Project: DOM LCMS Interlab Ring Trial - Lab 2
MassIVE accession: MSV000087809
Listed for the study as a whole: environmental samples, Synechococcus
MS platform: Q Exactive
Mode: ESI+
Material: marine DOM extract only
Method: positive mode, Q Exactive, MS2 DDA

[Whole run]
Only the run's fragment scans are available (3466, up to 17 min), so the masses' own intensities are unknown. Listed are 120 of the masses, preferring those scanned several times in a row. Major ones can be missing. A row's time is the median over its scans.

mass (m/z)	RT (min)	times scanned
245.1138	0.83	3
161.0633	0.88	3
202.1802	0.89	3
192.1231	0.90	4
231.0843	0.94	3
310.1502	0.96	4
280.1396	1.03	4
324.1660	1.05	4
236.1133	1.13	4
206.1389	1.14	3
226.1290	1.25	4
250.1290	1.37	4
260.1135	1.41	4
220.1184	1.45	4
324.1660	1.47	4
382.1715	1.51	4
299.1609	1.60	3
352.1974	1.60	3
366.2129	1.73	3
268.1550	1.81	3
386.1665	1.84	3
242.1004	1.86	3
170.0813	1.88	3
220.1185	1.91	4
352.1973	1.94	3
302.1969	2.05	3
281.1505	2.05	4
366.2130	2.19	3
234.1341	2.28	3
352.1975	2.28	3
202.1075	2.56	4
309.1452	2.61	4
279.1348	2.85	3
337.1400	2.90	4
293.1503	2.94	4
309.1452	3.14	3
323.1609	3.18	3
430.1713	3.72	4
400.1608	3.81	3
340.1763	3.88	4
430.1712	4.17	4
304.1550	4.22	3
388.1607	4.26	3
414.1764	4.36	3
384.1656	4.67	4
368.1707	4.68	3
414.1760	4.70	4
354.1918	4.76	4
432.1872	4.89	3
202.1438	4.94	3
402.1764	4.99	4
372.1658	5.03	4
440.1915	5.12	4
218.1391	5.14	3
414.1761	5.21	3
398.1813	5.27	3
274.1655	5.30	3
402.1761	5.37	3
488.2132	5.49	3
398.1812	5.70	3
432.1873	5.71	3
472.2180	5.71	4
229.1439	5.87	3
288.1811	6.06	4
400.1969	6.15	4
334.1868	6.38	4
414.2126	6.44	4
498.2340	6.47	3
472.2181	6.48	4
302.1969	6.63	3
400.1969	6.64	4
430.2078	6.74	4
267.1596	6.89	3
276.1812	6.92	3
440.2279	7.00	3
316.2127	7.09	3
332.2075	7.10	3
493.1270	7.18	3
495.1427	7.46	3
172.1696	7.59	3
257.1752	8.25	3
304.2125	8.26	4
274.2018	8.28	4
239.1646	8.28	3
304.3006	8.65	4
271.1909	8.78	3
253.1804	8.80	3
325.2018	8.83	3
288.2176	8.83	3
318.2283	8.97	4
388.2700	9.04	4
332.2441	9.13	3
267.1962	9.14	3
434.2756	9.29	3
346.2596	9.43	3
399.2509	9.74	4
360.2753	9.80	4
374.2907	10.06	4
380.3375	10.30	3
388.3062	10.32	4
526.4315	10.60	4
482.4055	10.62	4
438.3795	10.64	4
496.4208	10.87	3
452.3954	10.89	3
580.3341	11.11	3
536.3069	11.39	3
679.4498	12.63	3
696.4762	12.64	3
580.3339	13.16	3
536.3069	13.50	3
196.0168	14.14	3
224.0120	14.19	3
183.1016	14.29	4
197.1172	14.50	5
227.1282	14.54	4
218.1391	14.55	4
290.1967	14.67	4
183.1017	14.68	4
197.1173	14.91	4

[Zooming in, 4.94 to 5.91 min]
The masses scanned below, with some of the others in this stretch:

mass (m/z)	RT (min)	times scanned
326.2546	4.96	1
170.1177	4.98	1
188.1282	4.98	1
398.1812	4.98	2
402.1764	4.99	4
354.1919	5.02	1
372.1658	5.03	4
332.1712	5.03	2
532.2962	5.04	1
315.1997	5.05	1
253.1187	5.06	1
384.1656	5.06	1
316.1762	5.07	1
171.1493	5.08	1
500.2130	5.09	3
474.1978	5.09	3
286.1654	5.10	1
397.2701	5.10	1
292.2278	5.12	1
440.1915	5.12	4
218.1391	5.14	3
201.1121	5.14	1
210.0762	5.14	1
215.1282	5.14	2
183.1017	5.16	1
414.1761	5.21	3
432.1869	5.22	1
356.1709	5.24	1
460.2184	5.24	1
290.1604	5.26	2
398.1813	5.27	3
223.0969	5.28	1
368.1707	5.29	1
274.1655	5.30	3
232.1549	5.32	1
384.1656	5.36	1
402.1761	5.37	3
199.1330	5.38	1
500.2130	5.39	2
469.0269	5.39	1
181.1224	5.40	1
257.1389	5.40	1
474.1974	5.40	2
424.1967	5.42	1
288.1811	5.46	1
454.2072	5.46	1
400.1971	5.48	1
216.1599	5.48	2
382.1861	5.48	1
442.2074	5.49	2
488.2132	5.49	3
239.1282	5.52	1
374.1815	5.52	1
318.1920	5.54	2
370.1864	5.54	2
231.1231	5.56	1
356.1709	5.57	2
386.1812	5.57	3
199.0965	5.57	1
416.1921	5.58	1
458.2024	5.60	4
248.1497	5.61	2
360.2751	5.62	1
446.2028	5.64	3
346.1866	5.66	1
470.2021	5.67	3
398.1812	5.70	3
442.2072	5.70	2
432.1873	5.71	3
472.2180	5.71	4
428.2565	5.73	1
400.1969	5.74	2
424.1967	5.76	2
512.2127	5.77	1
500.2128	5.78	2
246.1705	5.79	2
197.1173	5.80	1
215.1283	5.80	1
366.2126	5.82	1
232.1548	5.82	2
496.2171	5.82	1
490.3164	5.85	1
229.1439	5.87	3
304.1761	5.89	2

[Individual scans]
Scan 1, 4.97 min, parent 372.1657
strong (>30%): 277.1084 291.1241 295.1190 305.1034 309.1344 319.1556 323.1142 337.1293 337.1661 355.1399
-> The ion is C17H26NO8+. (p = 1.00).
Fragment ions: m/z 309.1344 C16H21O6+ (loss of CH5NO2); m/z 337.1293 C17H21O7+ (loss of H2O + NH3); m/z 355.1399 C17H23O8+ (loss of NH3)

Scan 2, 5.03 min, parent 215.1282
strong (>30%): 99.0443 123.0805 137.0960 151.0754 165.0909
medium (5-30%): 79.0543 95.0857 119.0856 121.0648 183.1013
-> The ion is C11H19O4+. (p = 1.00).
Fragment ions: m/z 79.0543 C6H7+; m/z 95.0857 C7H11+; m/z 99.0443 C5H7O2+; m/z 119.0856 C9H11+; m/z 121.0648 C8H9O+; m/z 151.0754 C9H11O2+; m/z 165.0909 C10H13O2+; m/z 183.1013 C10H15O3+ (loss of CH4O)

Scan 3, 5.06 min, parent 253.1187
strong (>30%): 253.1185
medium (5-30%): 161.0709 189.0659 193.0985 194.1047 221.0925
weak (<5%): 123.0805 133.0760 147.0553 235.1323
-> Likely formula C12H16N2O4 ([M+H]+, ion C12H17N2O4+). (p = 0.99).
Fragment ions: m/z 133.0760 C8H9N2+; m/z 147.0553 C8H7N2O+; m/z 161.0709 C9H9N2O+ (loss of C3H8O3); m/z 189.0659 C10H9N2O2+; m/z 194.1047 C10H14N2O2+•; m/z 221.0925 C11H13N2O3+ (loss of CH4O); m/z 253.1185 C12H17N2O4+ (precursor)
Structure candidates for C12H16N2O4 [M+H]+, most likely first: methyl 3-[5-(3-methoxy-3-oxopropyl)pyrazin-2-yl]propanoate, COC(=O)CCc1cnc(CCC(=O)OC)cn1 0.11; none of these 0.89

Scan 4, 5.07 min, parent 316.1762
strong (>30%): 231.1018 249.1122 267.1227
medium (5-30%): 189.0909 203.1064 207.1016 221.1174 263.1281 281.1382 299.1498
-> Likely formula C15H22O6 ([M+NH4]+, ion C15H26NO6+). (p = 1.00).
Fragment ions: m/z 189.0909 C12H13O2+; m/z 203.1064 C13H15O2+; m/z 207.1016 C12H15O3+; m/z 221.1174 C13H17O3+; m/z 231.1018 C14H15O3+; m/z 249.1122 C14H17O4+; m/z 263.1281 C15H19O4+ (loss of 2 H2O + NH3); m/z 267.1227 C14H19O5+; m/z 281.1382 C15H21O5+ (loss of H2O + NH3); m/z 299.1498 C15H23O6+ (loss of NH3)

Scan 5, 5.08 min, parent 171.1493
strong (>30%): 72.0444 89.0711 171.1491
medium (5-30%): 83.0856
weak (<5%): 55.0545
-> Likely formula C9H18N2O ([M+H]+, ion C9H19N2O+). (p = 0.90).
Fragment ions: m/z 55.0545 C4H7+; m/z 72.0444 C3H6NO+ (loss of C6H13N); m/z 83.0856 C6H11+ (loss of C3H8N2O); m/z 89.0711 C3H9N2O+ (loss of C6H10); m/z 171.1491 C9H19N2O+ (precursor)
Structure candidates for C9H18N2O [M+H]+, most likely first: 3-Cyclohexyl-1,1-dimethylurea, CN(C)C(=O)NC1CCCCC1 0.28; none of these 0.72

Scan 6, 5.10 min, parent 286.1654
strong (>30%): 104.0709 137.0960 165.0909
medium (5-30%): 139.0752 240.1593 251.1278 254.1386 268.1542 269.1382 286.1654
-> The ion is C14H24NO5+. (p = 0.99).
Fragment ions: m/z 104.0709 C4H10NO2+; m/z 139.0752 C8H11O2+; m/z 165.0909 C10H13O2+; m/z 240.1593 C13H22NO3+ (loss of CH2O2); m/z 251.1278 C14H19O4+ (loss of H2O + NH3); m/z 254.1386 C13H20NO4+ (loss of CH4O); m/z 268.1542 C14H22NO4+ (loss of H2O); m/z 269.1382 C14H21O5+ (loss of NH3); m/z 286.1654 C14H24NO5+ (precursor)

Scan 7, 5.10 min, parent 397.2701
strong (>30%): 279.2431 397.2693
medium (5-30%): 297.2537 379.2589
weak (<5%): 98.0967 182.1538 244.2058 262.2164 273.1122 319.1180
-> Ion formula probably C21H37N2O5+. (p = 0.57).
Fragment ions: m/z 98.0967 C6H12N+; m/z 182.1538 C11H20NO+; m/z 244.2058 C17H26N+; m/z 262.2164 C17H28NO+; m/z 279.2431 C17H31N2O+; m/z 297.2537 C17H33N2O2+; m/z 379.2589 C21H35N2O4+ (loss of H2O); m/z 397.2693 C21H37N2O5+ (precursor)

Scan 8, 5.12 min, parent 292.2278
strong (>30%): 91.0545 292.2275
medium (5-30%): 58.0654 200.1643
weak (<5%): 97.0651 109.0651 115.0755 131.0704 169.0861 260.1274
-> Likely formula C18H30NO2 ([M]+, ion C18H30NO2+). (p = 0.93).
Fragment ions: m/z 58.0654 C3H8N+; m/z 91.0545 C7H7+; m/z 97.0651 C6H9O+; m/z 109.0651 C7H9O+; m/z 115.0755 C6H11O2+; m/z 200.1643 C11H22NO2+ (loss of C7H8); m/z 292.2275 C18H30NO2+ (precursor)
Structure candidates for C18H30NO2 [M]+, most likely first: C[N+](C)(CCCCCCCCC(=O)O)Cc1ccccc1 (in silico) 0.10; none of these 0.90

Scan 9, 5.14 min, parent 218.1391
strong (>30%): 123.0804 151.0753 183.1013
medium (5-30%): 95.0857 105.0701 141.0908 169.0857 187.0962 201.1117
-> The ion is C10H20NO4+. (p = 1.00).
Fragment ions: m/z 95.0857 C7H11+; m/z 105.0701 C8H9+; m/z 141.0908 C8H13O2+ (loss of C2H7NO2); m/z 151.0753 C9H11O2+; m/z 169.0857 C9H13O3+; m/z 183.1013 C10H15O3+ (loss of H2O + NH3); m/z 187.0962 C9H15O4+ (loss of CH5N); m/z 201.1117 C10H17O4+ (loss of NH3)

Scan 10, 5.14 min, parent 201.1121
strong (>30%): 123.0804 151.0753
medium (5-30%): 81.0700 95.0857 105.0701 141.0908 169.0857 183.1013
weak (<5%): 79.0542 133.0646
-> The ion is C10H17O4+. (p = 1.00).
Fragment ions: m/z 79.0542 C6H7+; m/z 81.0700 C6H9+; m/z 95.0857 C7H11+; m/z 105.0701 C8H9+; m/z 133.0646 C9H9O+; m/z 141.0908 C8H13O2+ (loss of C2H4O2); m/z 151.0753 C9H11O2+; m/z 169.0857 C9H13O3+ (loss of CH4O); m/z 183.1013 C10H15O3+ (loss of H2O)

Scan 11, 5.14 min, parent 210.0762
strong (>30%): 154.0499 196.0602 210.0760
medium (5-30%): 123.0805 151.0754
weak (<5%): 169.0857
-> The ion is C10H12NO4+. (p = 1.00).
Fragment ions: m/z 151.0754 C9H11O2+ (loss of CHNO2); m/z 154.0499 C7H8NO3+ (loss of C3H4O); m/z 196.0602 C9H10NO4+ (loss of CH2); m/z 210.0760 C10H12NO4+ (precursor)

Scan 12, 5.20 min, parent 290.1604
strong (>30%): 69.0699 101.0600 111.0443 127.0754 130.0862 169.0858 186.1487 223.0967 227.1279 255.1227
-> Ion formula probably C13H24NO6+. The call may need more than this one scan. (p = 0.68).
Fragment ions: m/z 69.0699 C5H9+; m/z 101.0600 C5H9O2+; m/z 111.0443 C6H7O2+; m/z 127.0754 C7H11O2+; m/z 169.0858 C9H13O3+; m/z 186.1487 C10H20NO2+; m/z 223.0967 C12H15O4+; m/z 227.1279 C12H19O4+ (loss of CH5NO2); m/z 255.1227 C13H19O5+ (loss of H2O + NH3)

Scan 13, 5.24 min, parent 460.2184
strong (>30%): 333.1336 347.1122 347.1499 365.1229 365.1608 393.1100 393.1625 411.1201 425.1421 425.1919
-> Likely calcium adduct ion: CaC18H39NO8Na+. (p = 0.57)

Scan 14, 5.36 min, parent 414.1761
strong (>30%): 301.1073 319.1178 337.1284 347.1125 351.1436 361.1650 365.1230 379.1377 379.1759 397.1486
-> Likely formula C19H24O9 ([M+NH4]+, ion C19H28NO9+). (p = 0.98).
Fragment ions: m/z 301.1073 C17H17O5+; m/z 319.1178 C17H19O6+; m/z 337.1284 C17H21O7+ (loss of C2H7NO2); m/z 347.1125 C18H19O7+; m/z 351.1436 C18H23O7+ (loss of CH5NO2); m/z 365.1230 C18H21O8+; m/z 379.1377 C19H23O8+ (loss of H2O + NH3); m/z 397.1486 C19H25O9+ (loss of NH3)

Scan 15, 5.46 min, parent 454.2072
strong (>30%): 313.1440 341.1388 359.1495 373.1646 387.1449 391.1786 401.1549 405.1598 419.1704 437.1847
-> Likely formula C22H28O9 ([M+NH4]+, ion C22H32NO9+). (p = 0.97).
Fragment ions: m/z 313.1440 C19H21O4+; m/z 341.1388 C20H21O5+; m/z 359.1495 C20H23O6+; m/z 373.1646 C21H25O6+; m/z 387.1449 C21H23O7+; m/z 419.1704 C22H27O8+ (loss of H2O + NH3)

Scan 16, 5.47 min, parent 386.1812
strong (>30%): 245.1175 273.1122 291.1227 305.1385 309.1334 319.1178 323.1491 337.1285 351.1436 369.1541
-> Likely formula C18H24O8 ([M+NH4]+, ion C18H28NO8+). (p = 0.98).
Fragment ions: m/z 245.1175 C15H17O3+; m/z 273.1122 C16H17O4+; m/z 291.1227 C16H19O5+; m/z 305.1385 C17H21O5+; m/z 309.1334 C16H21O6+ (loss of C2H7NO2); m/z 319.1178 C17H19O6+; m/z 323.1491 C17H23O6+ (loss of CH5NO2); m/z 337.1285 C17H21O7+; m/z 351.1436 C18H23O7+ (loss of H2O + NH3); m/z 369.1541 C18H25O8+ (loss of NH3)

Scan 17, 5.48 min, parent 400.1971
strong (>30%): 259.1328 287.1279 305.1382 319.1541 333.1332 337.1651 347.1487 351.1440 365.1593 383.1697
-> Likely formula C19H26O8 ([M+NH4]+, ion C19H30NO8+). (p = 0.99).
Fragment ions: m/z 259.1328 C16H19O3+; m/z 287.1279 C17H19O4+; m/z 305.1382 C17H21O5+; m/z 319.1541 C18H23O5+; m/z 333.1332 C18H21O6+; m/z 337.1651 C18H25O6+ (loss of CH5NO2); m/z 347.1487 C19H23O6+ (loss of 2 H2O + NH3); m/z 351.1440 C18H23O7+; m/z 365.1593 C19H25O7+ (loss of H2O + NH3); m/z 383.1697 C19H27O8+ (loss of NH3)

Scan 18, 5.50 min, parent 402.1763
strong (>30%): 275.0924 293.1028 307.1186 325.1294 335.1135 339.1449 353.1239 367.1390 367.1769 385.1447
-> Likely formula C18H24O9 ([M+NH4]+, ion C18H28NO9+). (p = 0.94).
Fragment ions: m/z 275.0924 C15H15O5+; m/z 293.1028 C15H17O6+; m/z 307.1186 C16H19O6+; m/z 325.1294 C16H21O7+ (loss of C2H7NO2); m/z 335.1135 C17H19O7+; m/z 339.1449 C17H23O7+ (loss of CH5NO2); m/z 353.1239 C17H21O8+; m/z 367.1390 C18H23O8+ (loss of H2O + NH3)

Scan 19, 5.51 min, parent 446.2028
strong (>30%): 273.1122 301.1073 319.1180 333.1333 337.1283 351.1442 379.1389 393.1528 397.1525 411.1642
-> Likely formula C20H28O10 ([M+NH4]+, ion C20H32NO10+). (p = 0.95).
Fragment ions: m/z 301.1073 C17H17O5+; m/z 319.1180 C17H19O6+; m/z 333.1333 C18H21O6+; m/z 337.1283 C17H21O7+; m/z 351.1442 C18H23O7+; m/z 379.1389 C19H23O8+; m/z 411.1642 C20H27O9+ (loss of H2O + NH3)

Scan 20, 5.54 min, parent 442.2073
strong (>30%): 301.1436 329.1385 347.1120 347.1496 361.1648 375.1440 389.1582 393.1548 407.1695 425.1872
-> Likely formula C21H28O9 ([M+NH4]+, ion C21H32NO9+). (p = 0.99).
Fragment ions: m/z 301.1436 C18H21O4+; m/z 329.1385 C19H21O5+; m/z 347.1120 C18H19O7+; m/z 347.1496 C19H23O6+; m/z 361.1648 C20H25O6+; m/z 375.1440 C20H23O7+; m/z 389.1582 C21H25O7+ (loss of 2 H2O + NH3); m/z 393.1548 C20H25O8+; m/z 407.1695 C21H27O8+ (loss of H2O + NH3)

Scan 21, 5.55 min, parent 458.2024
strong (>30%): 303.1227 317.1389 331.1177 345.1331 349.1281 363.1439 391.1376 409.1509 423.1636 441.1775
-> Likely formula C21H28O10 ([M+NH4]+, ion C21H32NO10+). (p = 0.95).
Fragment ions: m/z 317.1389 C18H21O5+; m/z 331.1177 C18H19O6+; m/z 345.1331 C19H21O6+; m/z 349.1281 C18H21O7+; m/z 363.1439 C19H23O7+; m/z 391.1376 C20H23O8+; m/z 409.1509 C20H25O9+; m/z 423.1636 C21H27O9+ (loss of H2O + NH3); m/z 441.1775 C21H29O10+ (loss of NH3)

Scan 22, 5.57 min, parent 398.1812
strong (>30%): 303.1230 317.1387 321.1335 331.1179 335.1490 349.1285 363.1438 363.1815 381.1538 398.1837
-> Likely formula C19H24O8 ([M+NH4]+, ion C19H28NO8+). (p = 0.96).
Fragment ions: m/z 303.1230 C17H19O5+; m/z 317.1387 C18H21O5+; m/z 321.1335 C17H21O6+ (loss of C2H7NO2); m/z 331.1179 C18H19O6+; m/z 335.1490 C18H23O6+ (loss of CH5NO2); m/z 349.1285 C18H21O7+; m/z 363.1438 C19H23O7+ (loss of H2O + NH3); m/z 381.1538 C19H25O8+ (loss of NH3); m/z 398.1837 C19H28NO8+ (precursor)

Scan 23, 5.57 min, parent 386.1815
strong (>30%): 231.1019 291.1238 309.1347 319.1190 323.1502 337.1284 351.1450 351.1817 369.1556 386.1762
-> Likely formula C18H24O8 ([M+NH4]+, ion C18H28NO8+). (p = 0.97).
Fragment ions: m/z 291.1238 C16H19O5+; m/z 309.1347 C16H21O6+ (loss of C2H7NO2); m/z 319.1190 C17H19O6+; m/z 323.1502 C17H23O6+ (loss of CH5NO2); m/z 337.1284 C17H21O7+; m/z 351.1450 C18H23O7+ (loss of H2O + NH3); m/z 369.1556 C18H25O8+ (loss of NH3)

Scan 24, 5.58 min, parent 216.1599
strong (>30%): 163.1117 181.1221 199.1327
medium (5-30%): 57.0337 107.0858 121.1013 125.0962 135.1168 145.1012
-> Level 3: related to the [M+NH4]+ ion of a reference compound, CC(C)(O)C1CC=C(CCO)C(O)C1, with -H2 (-2.0157 Da). So [M+NH4]+ of C11H18O3. The link is tentative.
Fragment ions: m/z 57.0337 C3H5O+; m/z 107.0858 C8H11+; m/z 125.0962 C8H13O+ (loss of C3H9NO2); m/z 145.1012 C11H13+; m/z 163.1117 C11H15O+ (loss of 2 H2O + NH3); m/z 181.1221 C11H17O2+ (loss of H2O + NH3)

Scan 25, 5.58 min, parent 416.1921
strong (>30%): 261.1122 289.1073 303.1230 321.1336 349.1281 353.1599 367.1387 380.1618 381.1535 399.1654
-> Likely formula C19H26O9 ([M+NH4]+, ion C19H30NO9+). (p = 0.97).
Fragment ions: m/z 289.1073 C16H17O5+; m/z 303.1230 C17H19O5+; m/z 321.1336 C17H21O6+; m/z 349.1281 C18H21O7+; m/z 353.1599 C18H25O7+ (loss of CH5NO2); m/z 367.1387 C18H23O8+; m/z 381.1535 C19H25O8+ (loss of H2O + NH3); m/z 399.1654 C19H27O9+ (loss of NH3)

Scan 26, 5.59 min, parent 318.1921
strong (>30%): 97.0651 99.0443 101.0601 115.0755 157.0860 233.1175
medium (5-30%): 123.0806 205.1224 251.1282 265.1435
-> The ion is C15H28NO6+. (p = 0.98).
Fragment ions: m/z 97.0651 C6H9O+; m/z 99.0443 C5H7O2+; m/z 101.0601 C5H9O2+; m/z 115.0755 C6H11O2+; m/z 157.0860 C8H13O3+; m/z 205.1224 C13H17O2+; m/z 233.1175 C14H17O3+; m/z 251.1282 C14H19O4+; m/z 265.1435 C15H21O4+ (loss of 2 H2O + NH3)

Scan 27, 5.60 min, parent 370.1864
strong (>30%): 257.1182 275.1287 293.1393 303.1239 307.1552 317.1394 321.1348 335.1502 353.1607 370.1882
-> Likely formula C18H24O7 ([M+NH4]+, ion C18H28NO7+). (p = 0.97).
Fragment ions: m/z 257.1182 C16H17O3+; m/z 275.1287 C16H19O4+; m/z 293.1393 C16H21O5+ (loss of C2H7NO2); m/z 303.1239 C17H19O5+; m/z 307.1552 C17H23O5+ (loss of CH5NO2); m/z 317.1394 C18H21O5+ (loss of 2 H2O + NH3); m/z 335.1502 C18H23O6+ (loss of H2O + NH3); m/z 353.1607 C18H25O7+ (loss of NH3); m/z 370.1882 C18H28NO7+ (precursor)

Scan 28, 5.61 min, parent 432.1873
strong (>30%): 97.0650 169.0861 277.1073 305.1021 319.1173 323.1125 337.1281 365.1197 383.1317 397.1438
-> Likely formula C19H26O10 ([M+NH4]+, ion C19H30NO10+). (p = 0.92).
Fragment ions: m/z 97.0650 C6H9O+; m/z 169.0861 C9H13O3+; m/z 305.1021 C16H17O6+; m/z 319.1173 C17H19O6+; m/z 323.1125 C16H19O7+; m/z 337.1281 C17H21O7+

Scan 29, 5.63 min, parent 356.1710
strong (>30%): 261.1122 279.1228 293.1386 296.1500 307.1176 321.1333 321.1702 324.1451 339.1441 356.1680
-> The ion is C17H26NO7+. (p = 1.00).
Fragment ions: m/z 261.1122 C15H17O4+; m/z 279.1228 C15H19O5+ (loss of C2H7NO2); m/z 293.1386 C16H21O5+ (loss of CH5NO2); m/z 296.1500 C15H22NO5+ (loss of C2H4O2); m/z 307.1176 C16H19O6+; m/z 321.1333 C17H21O6+ (loss of H2O + NH3); m/z 324.1451 C16H22NO6+ (loss of CH4O); m/z 339.1441 C17H23O7+ (loss of NH3); m/z 356.1680 C17H26NO7+ (precursor)

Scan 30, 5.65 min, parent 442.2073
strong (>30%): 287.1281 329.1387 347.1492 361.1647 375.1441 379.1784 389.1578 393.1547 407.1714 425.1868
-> Likely formula C21H28O9 ([M+NH4]+, ion C21H32NO9+). (p = 0.95).
Fragment ions: m/z 329.1387 C19H21O5+; m/z 347.1492 C19H23O6+; m/z 361.1647 C20H25O6+; m/z 375.1441 C20H23O7+; m/z 393.1547 C20H25O8+; m/z 407.1714 C21H27O8+ (loss of H2O + NH3)

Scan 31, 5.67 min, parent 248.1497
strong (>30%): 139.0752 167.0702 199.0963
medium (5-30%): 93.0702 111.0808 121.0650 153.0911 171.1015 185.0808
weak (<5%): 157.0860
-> The ion is C11H22NO5+. (p = 1.00).
Fragment ions: m/z 93.0702 C7H9+; m/z 111.0808 C7H11O+; m/z 121.0650 C8H9O+; m/z 139.0752 C8H11O2+; m/z 153.0911 C9H13O2+; m/z 157.0860 C8H13O3+ (loss of C3H9NO2); m/z 167.0702 C9H11O3+; m/z 171.1015 C9H15O3+ (loss of C2H7NO2); m/z 185.0808 C9H13O4+; m/z 199.0963 C10H15O4+

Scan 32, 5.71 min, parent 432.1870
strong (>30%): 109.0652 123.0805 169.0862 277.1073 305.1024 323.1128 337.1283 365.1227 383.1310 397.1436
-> Likely formula C19H26O10 ([M+NH4]+, ion C19H30NO10+). (p = 0.92).
Fragment ions: m/z 109.0652 C7H9O+; m/z 169.0862 C9H13O3+; m/z 305.1024 C16H17O6+; m/z 323.1128 C16H19O7+; m/z 337.1283 C17H21O7+; m/z 365.1227 C18H21O8+

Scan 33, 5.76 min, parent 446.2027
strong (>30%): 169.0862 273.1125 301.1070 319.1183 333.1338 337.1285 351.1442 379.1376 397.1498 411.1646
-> Likely formula C20H28O10 ([M+NH4]+, ion C20H32NO10+). (p = 0.89).
Fragment ions: m/z 169.0862 C9H13O3+; m/z 301.1070 C17H17O5+; m/z 319.1183 C17H19O6+; m/z 333.1338 C18H21O6+; m/z 337.1285 C17H21O7+; m/z 351.1442 C18H23O7+; m/z 379.1376 C19H23O8+; m/z 397.1498 C19H25O9+; m/z 411.1646 C20H27O9+ (loss of H2O + NH3)

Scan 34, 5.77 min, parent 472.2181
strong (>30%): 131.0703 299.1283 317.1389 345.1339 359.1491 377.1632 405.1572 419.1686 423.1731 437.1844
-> The ion is C22H34NO10+.

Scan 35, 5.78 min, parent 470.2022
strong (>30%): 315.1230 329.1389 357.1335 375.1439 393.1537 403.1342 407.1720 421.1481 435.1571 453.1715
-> The ion is C22H32NO10+. (p = 1.00).
Fragment ions: m/z 329.1389 C19H21O5+; m/z 357.1335 C20H21O6+; m/z 375.1439 C20H23O7+; m/z 393.1537 C20H25O8+ (loss of C2H7NO2); m/z 421.1481 C21H25O9+

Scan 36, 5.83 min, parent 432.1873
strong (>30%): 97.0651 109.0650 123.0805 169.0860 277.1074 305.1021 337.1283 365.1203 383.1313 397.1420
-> Likely formula C19H26O10 ([M+NH4]+, ion C19H30NO10+). (p = 0.91).
Fragment ions: m/z 97.0651 C6H9O+; m/z 109.0650 C7H9O+; m/z 169.0860 C9H13O3+; m/z 305.1021 C16H17O6+; m/z 337.1283 C17H21O7+

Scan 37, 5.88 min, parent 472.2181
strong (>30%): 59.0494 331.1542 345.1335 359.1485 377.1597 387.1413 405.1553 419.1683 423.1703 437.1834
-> The ion is C22H34NO10+. (p = 0.99).
Fragment ions: m/z 59.0494 C3H7O+; m/z 331.1542 C19H23O5+; m/z 345.1335 C19H21O6+; m/z 359.1485 C20H23O6+; m/z 377.1597 C20H25O7+; m/z 405.1553 C21H25O8+

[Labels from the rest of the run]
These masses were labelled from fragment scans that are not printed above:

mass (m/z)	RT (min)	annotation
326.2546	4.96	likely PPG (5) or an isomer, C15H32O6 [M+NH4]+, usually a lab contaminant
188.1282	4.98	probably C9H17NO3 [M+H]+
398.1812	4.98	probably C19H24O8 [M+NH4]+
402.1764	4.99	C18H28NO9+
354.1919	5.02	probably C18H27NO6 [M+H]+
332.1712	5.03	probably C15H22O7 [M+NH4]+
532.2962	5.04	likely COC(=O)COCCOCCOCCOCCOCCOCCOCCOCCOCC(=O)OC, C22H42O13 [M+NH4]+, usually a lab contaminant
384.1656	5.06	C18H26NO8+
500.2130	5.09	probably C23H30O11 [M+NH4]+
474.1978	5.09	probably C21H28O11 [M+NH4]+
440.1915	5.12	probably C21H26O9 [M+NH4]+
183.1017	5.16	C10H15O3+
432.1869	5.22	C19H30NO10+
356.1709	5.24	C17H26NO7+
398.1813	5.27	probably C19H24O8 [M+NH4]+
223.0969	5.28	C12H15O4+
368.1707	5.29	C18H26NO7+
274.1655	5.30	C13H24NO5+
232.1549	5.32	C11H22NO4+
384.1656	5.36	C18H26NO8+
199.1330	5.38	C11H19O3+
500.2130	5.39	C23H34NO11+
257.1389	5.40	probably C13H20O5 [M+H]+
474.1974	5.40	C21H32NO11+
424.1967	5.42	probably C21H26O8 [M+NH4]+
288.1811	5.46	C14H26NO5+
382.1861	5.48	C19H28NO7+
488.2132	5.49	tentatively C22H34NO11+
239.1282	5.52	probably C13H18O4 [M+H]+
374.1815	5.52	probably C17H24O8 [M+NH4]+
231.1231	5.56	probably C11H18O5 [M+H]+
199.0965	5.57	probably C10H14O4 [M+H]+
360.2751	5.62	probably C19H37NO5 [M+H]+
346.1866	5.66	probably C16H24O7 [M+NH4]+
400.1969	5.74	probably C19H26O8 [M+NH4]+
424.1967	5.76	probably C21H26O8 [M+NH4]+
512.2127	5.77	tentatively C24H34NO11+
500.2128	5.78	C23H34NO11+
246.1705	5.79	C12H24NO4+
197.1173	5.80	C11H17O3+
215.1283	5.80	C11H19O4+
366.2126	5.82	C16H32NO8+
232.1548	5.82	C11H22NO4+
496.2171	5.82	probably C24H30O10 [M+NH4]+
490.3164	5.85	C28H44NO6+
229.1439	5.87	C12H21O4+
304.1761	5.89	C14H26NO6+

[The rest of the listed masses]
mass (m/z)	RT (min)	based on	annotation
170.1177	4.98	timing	probably [M+H-H2O]+ of the molecule that gives 188.1282 (C9H17NO3)
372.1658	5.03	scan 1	C17H26NO8+
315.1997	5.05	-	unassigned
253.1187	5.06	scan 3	probably C12H16N2O4 [M+H]+
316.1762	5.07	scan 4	probably C15H22O6 [M+NH4]+
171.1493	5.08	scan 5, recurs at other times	probably C9H18N2O [M+H]+ (perhaps background, or a peak's tail)
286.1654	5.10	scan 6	C14H24NO5+
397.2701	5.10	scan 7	tentatively C21H37N2O5+
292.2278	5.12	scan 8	probably C18H30NO2 [M]+
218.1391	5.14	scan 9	C10H20NO4+
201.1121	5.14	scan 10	C10H17O4+
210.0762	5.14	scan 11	C10H12NO4+
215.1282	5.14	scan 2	C11H19O4+
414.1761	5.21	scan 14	probably C19H24O9 [M+NH4]+
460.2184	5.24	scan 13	probably a calcium adduct ion
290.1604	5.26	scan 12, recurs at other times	tentatively C13H24NO6+ (perhaps background, or a peak's tail)
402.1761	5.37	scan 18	probably C18H24O9 [M+NH4]+
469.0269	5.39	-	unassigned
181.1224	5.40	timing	probably [M+H-H2O]+ of the molecule that gives 216.1599 (C11H18O3)
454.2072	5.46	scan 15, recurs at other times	probably C22H28O9 [M+NH4]+ (perhaps background, or a peak's tail)
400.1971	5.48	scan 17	probably C19H26O8 [M+NH4]+
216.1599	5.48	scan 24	probably C11H18O3 [M+NH4]+
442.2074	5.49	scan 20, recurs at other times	probably C21H28O9 [M+NH4]+ (perhaps background, or a peak's tail)
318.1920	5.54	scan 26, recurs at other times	C15H28NO6+ (perhaps background, or a peak's tail)
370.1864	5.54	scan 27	probably C18H24O7 [M+NH4]+
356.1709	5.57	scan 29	C17H26NO7+
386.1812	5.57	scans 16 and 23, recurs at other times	probably C18H24O8 [M+NH4]+ (perhaps background, or a peak's tail)
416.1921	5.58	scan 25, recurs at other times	probably C19H26O9 [M+NH4]+ (perhaps background, or a peak's tail)
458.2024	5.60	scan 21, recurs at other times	probably C21H28O10 [M+NH4]+ (perhaps background, or a peak's tail)
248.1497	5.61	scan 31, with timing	probably [M+NH4]+ of the molecule that gives 231.1231 (C11H18O5)
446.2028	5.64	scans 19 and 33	probably C20H28O10 [M+NH4]+
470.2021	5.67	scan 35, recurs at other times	C22H32NO10+ (perhaps background, or a peak's tail)
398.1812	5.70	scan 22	probably C19H24O8 [M+NH4]+
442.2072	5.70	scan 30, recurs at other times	probably C21H28O9 [M+NH4]+ (perhaps background, or a peak's tail)
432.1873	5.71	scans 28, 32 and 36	probably C19H26O10 [M+NH4]+
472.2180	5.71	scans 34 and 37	probably C22H34NO10+
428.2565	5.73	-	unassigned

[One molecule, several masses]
- At 4.98 min, 2 masses probably come from one molecule, C9H17NO3: 188.1282 [M+H]+ and 170.1177 [M+H-H2O]+.
- At 5.48 min, 2 masses probably come from one molecule, C11H18O3: 216.1599 [M+NH4]+ and 181.1224 [M+H-H2O]+.
- At 5.56 min, 2 masses probably come from one molecule, C11H18O5: 231.1231 [M+H]+ and 248.1497 [M+NH4]+.